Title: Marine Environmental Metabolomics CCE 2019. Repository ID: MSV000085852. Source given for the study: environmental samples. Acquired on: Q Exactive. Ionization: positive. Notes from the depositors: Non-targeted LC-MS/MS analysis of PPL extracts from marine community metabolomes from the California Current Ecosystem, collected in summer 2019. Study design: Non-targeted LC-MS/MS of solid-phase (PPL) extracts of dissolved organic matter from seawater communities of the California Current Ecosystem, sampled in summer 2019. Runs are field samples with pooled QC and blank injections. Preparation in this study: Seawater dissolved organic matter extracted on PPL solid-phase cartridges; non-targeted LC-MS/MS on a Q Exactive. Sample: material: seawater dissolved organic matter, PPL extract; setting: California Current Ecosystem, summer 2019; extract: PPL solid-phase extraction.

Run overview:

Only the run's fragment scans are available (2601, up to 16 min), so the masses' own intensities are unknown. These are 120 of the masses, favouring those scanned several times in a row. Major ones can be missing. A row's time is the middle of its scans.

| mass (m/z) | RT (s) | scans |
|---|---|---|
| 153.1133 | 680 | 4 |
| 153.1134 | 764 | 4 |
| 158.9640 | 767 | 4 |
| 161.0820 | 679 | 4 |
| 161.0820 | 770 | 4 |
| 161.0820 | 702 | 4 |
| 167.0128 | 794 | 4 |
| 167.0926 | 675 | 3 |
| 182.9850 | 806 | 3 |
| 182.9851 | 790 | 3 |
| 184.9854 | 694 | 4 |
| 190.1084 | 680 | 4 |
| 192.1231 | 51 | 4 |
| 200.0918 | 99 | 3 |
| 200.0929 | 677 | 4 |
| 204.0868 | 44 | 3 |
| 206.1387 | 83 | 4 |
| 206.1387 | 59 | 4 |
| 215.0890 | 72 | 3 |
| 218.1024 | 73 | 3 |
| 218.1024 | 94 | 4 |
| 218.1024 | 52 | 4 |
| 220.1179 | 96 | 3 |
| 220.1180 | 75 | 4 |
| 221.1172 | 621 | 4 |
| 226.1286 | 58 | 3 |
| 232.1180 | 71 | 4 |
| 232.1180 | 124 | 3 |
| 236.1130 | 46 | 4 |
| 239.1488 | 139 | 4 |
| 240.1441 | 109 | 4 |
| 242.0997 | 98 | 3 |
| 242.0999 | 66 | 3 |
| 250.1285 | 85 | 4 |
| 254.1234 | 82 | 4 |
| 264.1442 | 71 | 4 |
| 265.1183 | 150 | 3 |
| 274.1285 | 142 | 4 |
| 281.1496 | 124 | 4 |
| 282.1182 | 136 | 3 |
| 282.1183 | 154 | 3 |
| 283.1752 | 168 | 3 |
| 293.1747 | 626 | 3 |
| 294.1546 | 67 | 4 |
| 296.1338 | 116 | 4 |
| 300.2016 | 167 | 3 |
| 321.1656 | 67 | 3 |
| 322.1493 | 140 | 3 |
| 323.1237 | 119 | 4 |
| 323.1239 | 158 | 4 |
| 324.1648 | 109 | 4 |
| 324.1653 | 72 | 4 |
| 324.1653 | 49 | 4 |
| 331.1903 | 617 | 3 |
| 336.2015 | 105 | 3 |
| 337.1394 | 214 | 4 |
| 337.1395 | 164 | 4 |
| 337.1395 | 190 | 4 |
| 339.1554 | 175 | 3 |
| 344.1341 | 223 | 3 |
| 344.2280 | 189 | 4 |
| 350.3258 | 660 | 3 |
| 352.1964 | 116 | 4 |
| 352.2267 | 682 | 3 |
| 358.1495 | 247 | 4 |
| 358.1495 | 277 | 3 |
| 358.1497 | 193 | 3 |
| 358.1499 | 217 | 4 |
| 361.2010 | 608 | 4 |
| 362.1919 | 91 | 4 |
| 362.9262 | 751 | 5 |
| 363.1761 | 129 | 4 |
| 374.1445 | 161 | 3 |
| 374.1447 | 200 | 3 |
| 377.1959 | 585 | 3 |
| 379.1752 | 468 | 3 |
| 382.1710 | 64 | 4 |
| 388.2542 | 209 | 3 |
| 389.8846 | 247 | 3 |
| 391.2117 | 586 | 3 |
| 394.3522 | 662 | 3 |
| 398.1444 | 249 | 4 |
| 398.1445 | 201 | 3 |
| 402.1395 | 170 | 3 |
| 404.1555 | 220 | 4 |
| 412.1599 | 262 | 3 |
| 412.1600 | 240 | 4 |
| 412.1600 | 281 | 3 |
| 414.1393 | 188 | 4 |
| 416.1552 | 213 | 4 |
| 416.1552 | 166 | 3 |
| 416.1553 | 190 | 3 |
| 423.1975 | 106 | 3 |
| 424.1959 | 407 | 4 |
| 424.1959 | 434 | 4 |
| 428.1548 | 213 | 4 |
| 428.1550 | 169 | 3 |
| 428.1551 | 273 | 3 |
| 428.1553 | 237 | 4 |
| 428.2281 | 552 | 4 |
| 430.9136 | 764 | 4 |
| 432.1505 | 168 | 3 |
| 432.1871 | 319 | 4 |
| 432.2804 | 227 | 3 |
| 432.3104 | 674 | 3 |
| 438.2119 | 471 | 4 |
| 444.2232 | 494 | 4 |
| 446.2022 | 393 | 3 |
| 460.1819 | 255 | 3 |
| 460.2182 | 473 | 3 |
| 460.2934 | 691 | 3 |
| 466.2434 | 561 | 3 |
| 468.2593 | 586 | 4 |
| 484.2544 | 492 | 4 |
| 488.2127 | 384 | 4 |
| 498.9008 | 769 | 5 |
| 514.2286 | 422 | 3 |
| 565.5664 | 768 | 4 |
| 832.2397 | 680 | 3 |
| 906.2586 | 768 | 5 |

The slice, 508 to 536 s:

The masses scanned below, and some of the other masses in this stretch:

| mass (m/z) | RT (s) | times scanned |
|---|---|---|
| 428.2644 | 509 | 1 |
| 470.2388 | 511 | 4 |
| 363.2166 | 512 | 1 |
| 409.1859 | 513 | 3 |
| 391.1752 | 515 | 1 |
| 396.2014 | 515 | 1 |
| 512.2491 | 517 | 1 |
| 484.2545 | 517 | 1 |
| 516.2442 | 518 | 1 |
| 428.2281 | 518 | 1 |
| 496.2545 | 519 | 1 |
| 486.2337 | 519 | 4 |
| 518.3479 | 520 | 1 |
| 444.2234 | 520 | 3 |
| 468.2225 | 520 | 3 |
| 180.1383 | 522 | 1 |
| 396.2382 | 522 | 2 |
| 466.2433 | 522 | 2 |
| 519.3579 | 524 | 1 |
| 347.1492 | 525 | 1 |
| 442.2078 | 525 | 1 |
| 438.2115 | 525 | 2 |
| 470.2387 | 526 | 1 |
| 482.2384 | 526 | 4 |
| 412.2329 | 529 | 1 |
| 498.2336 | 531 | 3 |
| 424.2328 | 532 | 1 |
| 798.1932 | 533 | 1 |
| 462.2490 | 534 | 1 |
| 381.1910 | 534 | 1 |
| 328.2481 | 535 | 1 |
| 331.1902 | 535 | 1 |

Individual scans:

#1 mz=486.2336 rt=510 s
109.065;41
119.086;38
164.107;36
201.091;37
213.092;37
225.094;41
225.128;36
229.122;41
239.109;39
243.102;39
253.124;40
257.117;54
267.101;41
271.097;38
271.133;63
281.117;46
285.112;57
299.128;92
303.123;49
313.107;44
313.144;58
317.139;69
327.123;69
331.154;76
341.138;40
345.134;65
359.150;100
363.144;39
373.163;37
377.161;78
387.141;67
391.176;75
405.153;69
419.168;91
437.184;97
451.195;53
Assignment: Ion formula C23H36NO10+; adduct and structure open. A better scan would help confirm this.

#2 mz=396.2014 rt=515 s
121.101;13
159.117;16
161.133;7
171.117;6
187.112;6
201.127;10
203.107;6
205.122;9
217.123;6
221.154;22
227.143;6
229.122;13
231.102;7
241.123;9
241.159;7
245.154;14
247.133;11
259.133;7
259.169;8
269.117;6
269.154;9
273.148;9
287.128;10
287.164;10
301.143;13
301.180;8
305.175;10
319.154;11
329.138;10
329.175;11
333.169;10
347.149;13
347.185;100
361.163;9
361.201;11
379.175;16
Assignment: Likely formula C20H26O7 ([M+NH4]+, ion C20H30NO7+). (p = 0.97).
Peaks: m/z 121.101 C9H13+; m/z 159.117 C12H15+; m/z 161.133 C12H17+; m/z 171.117 C13H15+; m/z 187.112 C13H15O+; m/z 201.127 C14H17O+; m/z 203.107 C13H15O2+; m/z 205.122 C13H17O2+; m/z 217.123 C14H17O2+; m/z 221.154 C14H21O2+; m/z 227.143 C16H19O+; m/z 229.122 C15H17O2+; m/z 231.102 C14H15O3+; m/z 241.159 C17H21O+; m/z 245.154 C16H21O2+; m/z 247.133 C15H19O3+; m/z 259.133 C16H19O3+; m/z 259.169 C17H23O2+; m/z 269.117 C17H17O3+; m/z 269.154 C18H21O2+; m/z 273.148 C17H21O3+; m/z 287.128 C17H19O4+; m/z 287.164 C18H23O3+; m/z 301.143 C18H21O4+; m/z 301.180 C19H25O3+ (CH5NO4 lost); m/z 305.175 C18H25O4+ (C2H5NO3 lost); m/z 319.154 C18H23O5+ (C2H7NO2 lost); m/z 333.169 C19H25O5+ (CH5NO2 lost); m/z 347.149 C19H23O6+; m/z 379.175 C20H27O7+ (NH3 lost)

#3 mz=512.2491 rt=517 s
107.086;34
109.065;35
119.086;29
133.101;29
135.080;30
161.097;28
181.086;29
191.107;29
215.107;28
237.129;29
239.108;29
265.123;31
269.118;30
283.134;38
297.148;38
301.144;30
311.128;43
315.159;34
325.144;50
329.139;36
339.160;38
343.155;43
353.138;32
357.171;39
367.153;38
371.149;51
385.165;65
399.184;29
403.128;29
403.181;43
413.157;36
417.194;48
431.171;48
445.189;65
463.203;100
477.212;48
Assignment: Likely formula C25H34O10 ([M+NH4]+, ion C25H38NO10+).

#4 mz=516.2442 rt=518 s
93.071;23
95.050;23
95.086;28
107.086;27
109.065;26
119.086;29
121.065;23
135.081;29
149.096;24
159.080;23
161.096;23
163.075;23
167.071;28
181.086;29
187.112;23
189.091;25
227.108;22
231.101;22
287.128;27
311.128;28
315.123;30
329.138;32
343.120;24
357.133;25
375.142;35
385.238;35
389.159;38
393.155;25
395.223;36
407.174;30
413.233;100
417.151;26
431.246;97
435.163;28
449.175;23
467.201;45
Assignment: Small ions: 135.081 C9H11O+, 121.065 C8H9O+, 119.086 C9H11+, 109.065 C7H9O+, 107.086 C8H11+, 95.086 C7H11+, 95.050 C6H7O+, 93.071 C7H9+.

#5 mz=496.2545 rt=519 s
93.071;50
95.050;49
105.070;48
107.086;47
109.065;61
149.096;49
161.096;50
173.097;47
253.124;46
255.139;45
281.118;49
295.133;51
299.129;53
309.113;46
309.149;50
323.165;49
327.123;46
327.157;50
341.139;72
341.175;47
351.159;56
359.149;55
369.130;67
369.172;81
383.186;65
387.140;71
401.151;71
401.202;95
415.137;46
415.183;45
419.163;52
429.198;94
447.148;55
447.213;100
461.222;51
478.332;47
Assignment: Ion formula probably C25H38NO9+. A better scan would help confirm this.

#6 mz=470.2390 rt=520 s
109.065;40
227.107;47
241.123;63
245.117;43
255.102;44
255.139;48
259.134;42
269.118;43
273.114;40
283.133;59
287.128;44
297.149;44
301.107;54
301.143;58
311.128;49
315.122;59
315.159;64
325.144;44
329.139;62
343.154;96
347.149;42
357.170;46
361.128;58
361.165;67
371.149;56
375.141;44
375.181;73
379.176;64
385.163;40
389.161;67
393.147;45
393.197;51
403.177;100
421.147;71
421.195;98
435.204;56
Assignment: Likely formula C23H32O9 ([M+NH4]+, ion C23H36NO9+).

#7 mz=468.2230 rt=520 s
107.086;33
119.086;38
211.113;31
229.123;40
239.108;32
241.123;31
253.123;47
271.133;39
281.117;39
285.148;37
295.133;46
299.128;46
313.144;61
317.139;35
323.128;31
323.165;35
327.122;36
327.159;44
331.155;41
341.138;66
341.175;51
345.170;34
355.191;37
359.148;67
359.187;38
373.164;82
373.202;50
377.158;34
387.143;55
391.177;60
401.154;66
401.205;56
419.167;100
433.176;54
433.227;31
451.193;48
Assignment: Ion formula C23H34NO9+; adduct and structure open. (p = 1.00).
Peaks: m/z 107.086 C8H11+; m/z 119.086 C9H11+; m/z 211.113 C15H15O+; m/z 229.123 C15H17O2+; m/z 239.108 C16H15O2+; m/z 241.123 C16H17O2+; m/z 253.123 C17H17O2+; m/z 271.133 C17H19O3+; m/z 285.148 C18H21O3+; m/z 317.139 C18H21O5+; m/z 323.128 C20H19O4+; m/z 323.165 C21H23O3+; m/z 327.159 C20H23O4+; m/z 331.155 C19H23O5+; m/z 341.138 C20H21O5+; m/z 341.175 C21H25O4+; m/z 345.170 C20H25O5+; m/z 355.191 C22H27O4+; m/z 359.148 C20H23O6+; m/z 359.187 C21H27O5+; m/z 373.164 C21H25O6+; m/z 373.202 C22H29O5+ (CH5NO4 lost); m/z 391.177 C21H27O7+ (C2H7NO2 lost); m/z 401.205 C19H31NO8+•

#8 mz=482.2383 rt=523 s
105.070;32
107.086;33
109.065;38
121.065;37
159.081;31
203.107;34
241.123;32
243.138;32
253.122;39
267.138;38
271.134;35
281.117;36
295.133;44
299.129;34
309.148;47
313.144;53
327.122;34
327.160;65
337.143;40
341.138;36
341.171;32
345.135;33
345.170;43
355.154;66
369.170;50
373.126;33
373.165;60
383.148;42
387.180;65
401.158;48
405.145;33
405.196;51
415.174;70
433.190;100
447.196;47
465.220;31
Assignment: Ion formula probably C24H36NO9+. A better scan would help confirm this.

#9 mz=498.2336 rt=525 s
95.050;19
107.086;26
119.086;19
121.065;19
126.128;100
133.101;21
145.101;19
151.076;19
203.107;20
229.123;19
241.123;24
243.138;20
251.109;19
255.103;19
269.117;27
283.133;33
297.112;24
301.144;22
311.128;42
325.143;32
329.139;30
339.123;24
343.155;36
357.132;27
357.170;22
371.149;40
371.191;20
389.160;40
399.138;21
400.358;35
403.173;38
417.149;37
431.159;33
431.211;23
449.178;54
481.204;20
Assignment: Ion formula probably C24H36NO10+. A better scan would help confirm this. (p = 0.81).
Peaks: m/z 95.050 C6H7O+; m/z 107.086 C8H11+; m/z 119.086 C9H11+; m/z 121.065 C8H9O+; m/z 133.101 C10H13+; m/z 145.101 C11H13+; m/z 151.076 C9H11O2+; m/z 203.107 C13H15O2+; m/z 229.123 C15H17O2+; m/z 241.123 C16H17O2+; m/z 243.138 C16H19O2+; m/z 255.103 C16H15O3+; m/z 269.117 C17H17O3+; m/z 301.144 C18H21O4+; m/z 357.170 C21H25O5+; m/z 371.149 C21H23O6+; m/z 389.160 C21H25O7+

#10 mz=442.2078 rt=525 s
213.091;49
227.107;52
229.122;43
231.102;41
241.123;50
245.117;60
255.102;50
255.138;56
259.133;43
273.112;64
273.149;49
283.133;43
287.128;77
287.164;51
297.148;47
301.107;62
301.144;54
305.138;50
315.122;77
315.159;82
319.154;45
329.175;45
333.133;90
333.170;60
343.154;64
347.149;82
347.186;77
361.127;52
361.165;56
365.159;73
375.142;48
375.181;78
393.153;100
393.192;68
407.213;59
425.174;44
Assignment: Likely formula C21H28O9 ([M+NH4]+, ion C21H32NO9+). (p = 0.97).
Peaks: m/z 213.091 C14H13O2+; m/z 227.107 C15H15O2+; m/z 229.122 C15H17O2+; m/z 231.102 C14H15O3+; m/z 241.123 C16H17O2+; m/z 245.117 C15H17O3+; m/z 259.133 C16H19O3+; m/z 273.149 C17H21O3+; m/z 283.133 C18H19O3+; m/z 287.164 C18H23O3+; m/z 297.148 C19H21O3+; m/z 301.144 C18H21O4+; m/z 305.138 C17H21O5+; m/z 315.122 C18H19O5+; m/z 315.159 C19H23O4+; m/z 319.154 C18H23O5+; m/z 329.175 C20H25O4+; m/z 333.133 C18H21O6+; m/z 333.170 C19H25O5+; m/z 343.154 C20H23O5+; m/z 347.149 C19H23O6+; m/z 347.186 C20H27O5+ (CH5NO4 lost); m/z 361.165 C20H25O6+

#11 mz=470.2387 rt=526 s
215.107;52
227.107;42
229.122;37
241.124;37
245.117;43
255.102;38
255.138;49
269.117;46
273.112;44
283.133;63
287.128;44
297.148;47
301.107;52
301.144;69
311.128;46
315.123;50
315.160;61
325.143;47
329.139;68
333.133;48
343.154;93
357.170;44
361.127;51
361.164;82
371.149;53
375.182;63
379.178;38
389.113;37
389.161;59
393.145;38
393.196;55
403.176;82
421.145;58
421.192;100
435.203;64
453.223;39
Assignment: Ion formula C23H36NO9+; adduct and structure open. (p = 0.99).
Peaks: m/z 215.107 C14H15O2+; m/z 227.107 C15H15O2+; m/z 229.122 C15H17O2+; m/z 241.124 C16H17O2+; m/z 245.117 C15H17O3+; m/z 255.102 C16H15O3+; m/z 255.138 C17H19O2+; m/z 325.143 C20H21O4+; m/z 343.154 C20H23O5+; m/z 357.170 C21H25O5+; m/z 361.164 C20H25O6+; m/z 371.149 C21H23O6+; m/z 375.182 C21H27O6+; m/z 379.178 C23H25NO4+•; m/z 389.161 C21H25O7+; m/z 403.176 C22H27O7+; m/z 435.203 C23H31O8+ (H2O + NH3 lost)

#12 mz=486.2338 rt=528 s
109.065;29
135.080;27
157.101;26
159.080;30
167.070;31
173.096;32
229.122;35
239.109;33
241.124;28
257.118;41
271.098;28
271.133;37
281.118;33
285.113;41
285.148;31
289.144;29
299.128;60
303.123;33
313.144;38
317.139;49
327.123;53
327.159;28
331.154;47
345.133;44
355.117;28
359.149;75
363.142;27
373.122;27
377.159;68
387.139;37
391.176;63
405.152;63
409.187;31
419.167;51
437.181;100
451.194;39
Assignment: Likely formula C23H32O10 ([M+NH4]+, ion C23H36NO10+).

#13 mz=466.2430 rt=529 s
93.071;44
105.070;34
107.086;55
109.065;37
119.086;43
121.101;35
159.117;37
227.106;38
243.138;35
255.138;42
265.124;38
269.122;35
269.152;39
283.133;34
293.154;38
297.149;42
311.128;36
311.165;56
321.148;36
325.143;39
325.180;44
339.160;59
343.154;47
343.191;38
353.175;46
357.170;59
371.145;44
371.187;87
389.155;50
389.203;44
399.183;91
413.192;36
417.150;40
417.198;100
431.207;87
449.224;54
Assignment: Likely formula C24H32O8 ([M+NH4]+, ion C24H36NO8+). (p = 0.95).
Peaks: m/z 93.071 C7H9+; m/z 105.070 C8H9+; m/z 107.086 C8H11+; m/z 109.065 C7H9O+; m/z 119.086 C9H11+; m/z 121.101 C9H13+; m/z 159.117 C12H15+; m/z 227.106 C15H15O2+; m/z 243.138 C16H19O2+; m/z 255.138 C17H19O2+; m/z 325.180 C21H25O3+; m/z 339.160 C21H23O4+; m/z 343.191 C21H27O4+; m/z 353.175 C22H25O4+; m/z 357.170 C21H25O5+; m/z 371.187 C22H27O5+; m/z 399.183 C23H27O6+; m/z 431.207 C24H31O7+ (H2O + NH3 lost)

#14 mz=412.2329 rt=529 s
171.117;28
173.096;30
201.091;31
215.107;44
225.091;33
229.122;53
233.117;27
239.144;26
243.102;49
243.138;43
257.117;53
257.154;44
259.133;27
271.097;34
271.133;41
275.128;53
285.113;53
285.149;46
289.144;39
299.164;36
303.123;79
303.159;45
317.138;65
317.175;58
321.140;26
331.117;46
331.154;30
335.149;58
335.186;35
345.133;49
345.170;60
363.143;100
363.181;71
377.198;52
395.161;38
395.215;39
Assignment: Likely formula C21H30O7 ([M+NH4]+, ion C21H34NO7+).

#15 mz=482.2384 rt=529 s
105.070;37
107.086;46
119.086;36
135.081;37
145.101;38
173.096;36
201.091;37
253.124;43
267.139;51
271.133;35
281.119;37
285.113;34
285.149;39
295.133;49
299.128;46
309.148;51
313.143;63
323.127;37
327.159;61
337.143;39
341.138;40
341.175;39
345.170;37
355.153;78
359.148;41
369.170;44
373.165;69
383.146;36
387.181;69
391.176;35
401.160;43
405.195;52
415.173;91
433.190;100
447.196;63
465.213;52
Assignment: Likely formula C24H32O9 ([M+NH4]+, ion C24H36NO9+).

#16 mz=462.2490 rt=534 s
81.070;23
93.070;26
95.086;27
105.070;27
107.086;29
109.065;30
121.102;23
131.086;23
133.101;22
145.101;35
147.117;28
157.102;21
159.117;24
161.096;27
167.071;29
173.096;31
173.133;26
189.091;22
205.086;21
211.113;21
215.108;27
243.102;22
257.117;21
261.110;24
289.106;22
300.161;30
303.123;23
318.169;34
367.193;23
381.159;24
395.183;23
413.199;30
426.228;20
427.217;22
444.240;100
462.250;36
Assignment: Ion formula probably C25H36NO7+. (p = 0.57).
Peaks: m/z 81.070 C6H9+; m/z 93.070 C7H9+; m/z 95.086 C7H11+; m/z 105.070 C8H9+; m/z 107.086 C8H11+; m/z 109.065 C7H9O+; m/z 121.102 C9H13+; m/z 131.086 C10H11+; m/z 133.101 C10H13+; m/z 145.101 C11H13+; m/z 147.117 C11H15+; m/z 157.102 C12H13+; m/z 159.117 C12H15+; m/z 161.096 C11H13O+; m/z 167.071 C9H11O3+; m/z 173.096 C12H13O+; m/z 173.133 C13H17+; m/z 189.091 C12H13O2+; m/z 205.086 C12H13O3+; m/z 211.113 C15H15O+; m/z 215.108 C14H15O2+; m/z 243.102 C15H15O3+; m/z 257.117 C16H17O3+; m/z 300.161 C18H22NO3+; m/z 303.123 C17H19O5+; m/z 367.193 C23H27O4+; m/z 426.228 C25H32NO5+ (2 H2O lost); m/z 444.240 C25H34NO6+ (H2O lost); m/z 462.250 C25H36NO7+ precursor
Structure candidates for C25H35NO7 [M+H]+, most likely first: iso-Lankacidinol, CC1=CCC(O)C=CC(C)=CC(NC(=O)C(C)O)C2(C)C(=O)OC(CC(O)C=C1)C(C)C2=O 0.20; CC(=O)OC1CCC2(C=NO)C3CCC4(C)C(C5=CC(=O)OC5)CCC4(O)C3CCC2(O)C1 0.04; none of these 0.76

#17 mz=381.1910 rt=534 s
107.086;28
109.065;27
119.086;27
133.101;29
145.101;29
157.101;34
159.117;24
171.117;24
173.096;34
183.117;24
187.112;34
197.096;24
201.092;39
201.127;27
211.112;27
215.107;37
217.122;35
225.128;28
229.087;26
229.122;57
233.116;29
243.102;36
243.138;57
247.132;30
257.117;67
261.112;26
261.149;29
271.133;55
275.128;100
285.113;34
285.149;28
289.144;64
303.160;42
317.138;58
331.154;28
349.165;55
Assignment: Likely formula C20H28O7 ([M+H]+, ion C20H29O7+). (p = 0.87).
Peaks: m/z 107.086 C8H11+; m/z 109.065 C7H9O+; m/z 119.086 C9H11+; m/z 133.101 C10H13+; m/z 145.101 C11H13+; m/z 157.101 C12H13+; m/z 159.117 C12H15+; m/z 171.117 C13H15+; m/z 173.096 C12H13O+; m/z 183.117 C14H15+; m/z 187.112 C13H15O+; m/z 197.096 C14H13O+; m/z 201.092 C13H13O2+; m/z 201.127 C14H17O+; m/z 215.107 C14H15O2+; m/z 217.122 C14H17O2+; m/z 229.122 C15H17O2+; m/z 243.138 C16H19O2+; m/z 261.112 C15H17O4+; m/z 261.149 C16H21O3+; m/z 271.133 C17H19O3+; m/z 275.128 C16H19O4+; m/z 285.113 C17H17O4+; m/z 285.149 C18H21O3+; m/z 289.144 C17H21O4+ (C3H8O3 lost); m/z 303.160 C18H23O4+ (C2H6O3 lost); m/z 317.138 C18H21O5+; m/z 331.154 C19H23O5+; m/z 349.165 C19H25O6+ (CH4O lost)

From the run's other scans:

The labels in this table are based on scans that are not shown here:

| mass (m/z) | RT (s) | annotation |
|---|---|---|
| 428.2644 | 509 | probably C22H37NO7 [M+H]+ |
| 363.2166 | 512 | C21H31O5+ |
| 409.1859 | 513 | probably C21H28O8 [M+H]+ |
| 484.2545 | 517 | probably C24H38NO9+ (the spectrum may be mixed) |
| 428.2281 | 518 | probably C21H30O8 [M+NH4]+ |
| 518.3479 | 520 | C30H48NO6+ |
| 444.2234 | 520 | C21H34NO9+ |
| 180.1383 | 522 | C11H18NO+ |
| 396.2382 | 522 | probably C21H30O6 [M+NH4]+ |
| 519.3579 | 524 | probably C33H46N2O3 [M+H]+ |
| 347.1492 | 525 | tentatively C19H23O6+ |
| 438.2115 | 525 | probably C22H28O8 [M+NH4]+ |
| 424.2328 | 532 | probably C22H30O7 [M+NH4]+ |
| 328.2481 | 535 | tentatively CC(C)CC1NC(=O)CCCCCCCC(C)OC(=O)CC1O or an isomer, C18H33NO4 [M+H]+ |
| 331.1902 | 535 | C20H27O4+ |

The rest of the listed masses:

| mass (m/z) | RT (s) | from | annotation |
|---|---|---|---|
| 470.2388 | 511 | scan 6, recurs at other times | probably C23H32O9 [M+NH4]+ (perhaps background, or a peak's tail) |
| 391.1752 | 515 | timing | probably [M+H-H2O]+ of the molecule that gives 409.1859 (C21H28O8) |
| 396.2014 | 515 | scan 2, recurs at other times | probably C20H26O7 [M+NH4]+ (perhaps background, or a peak's tail) |
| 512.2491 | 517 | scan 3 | probably C25H34O10 [M+NH4]+ |
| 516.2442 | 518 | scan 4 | not assigned |
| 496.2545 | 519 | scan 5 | tentatively C25H38NO9+ |
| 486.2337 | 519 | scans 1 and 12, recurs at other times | probably C23H32O10 [M+NH4]+ (perhaps background, or a peak's tail) |
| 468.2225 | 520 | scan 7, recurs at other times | C23H34NO9+ (perhaps background, or a peak's tail) |
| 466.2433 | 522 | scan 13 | probably C24H32O8 [M+NH4]+ |
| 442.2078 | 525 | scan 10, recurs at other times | probably C21H28O9 [M+NH4]+ (perhaps background, or a peak's tail) |
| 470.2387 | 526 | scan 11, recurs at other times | C23H36NO9+ (perhaps background, or a peak's tail) |
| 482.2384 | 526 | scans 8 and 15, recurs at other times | probably C24H32O9 [M+NH4]+ (perhaps background, or a peak's tail) |
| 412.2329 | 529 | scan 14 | probably C21H30O7 [M+NH4]+ |
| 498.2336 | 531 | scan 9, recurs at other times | tentatively C24H36NO10+ (perhaps background, or a peak's tail) |
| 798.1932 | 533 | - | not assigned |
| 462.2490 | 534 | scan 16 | tentatively C25H36NO7+ |
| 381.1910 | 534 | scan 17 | probably C20H28O7 [M+H]+ |

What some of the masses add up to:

- At 513 s, 2 masses probably come from one molecule, C21H28O8: 409.1859 [M+H]+ and 391.1752 [M+H-H2O]+.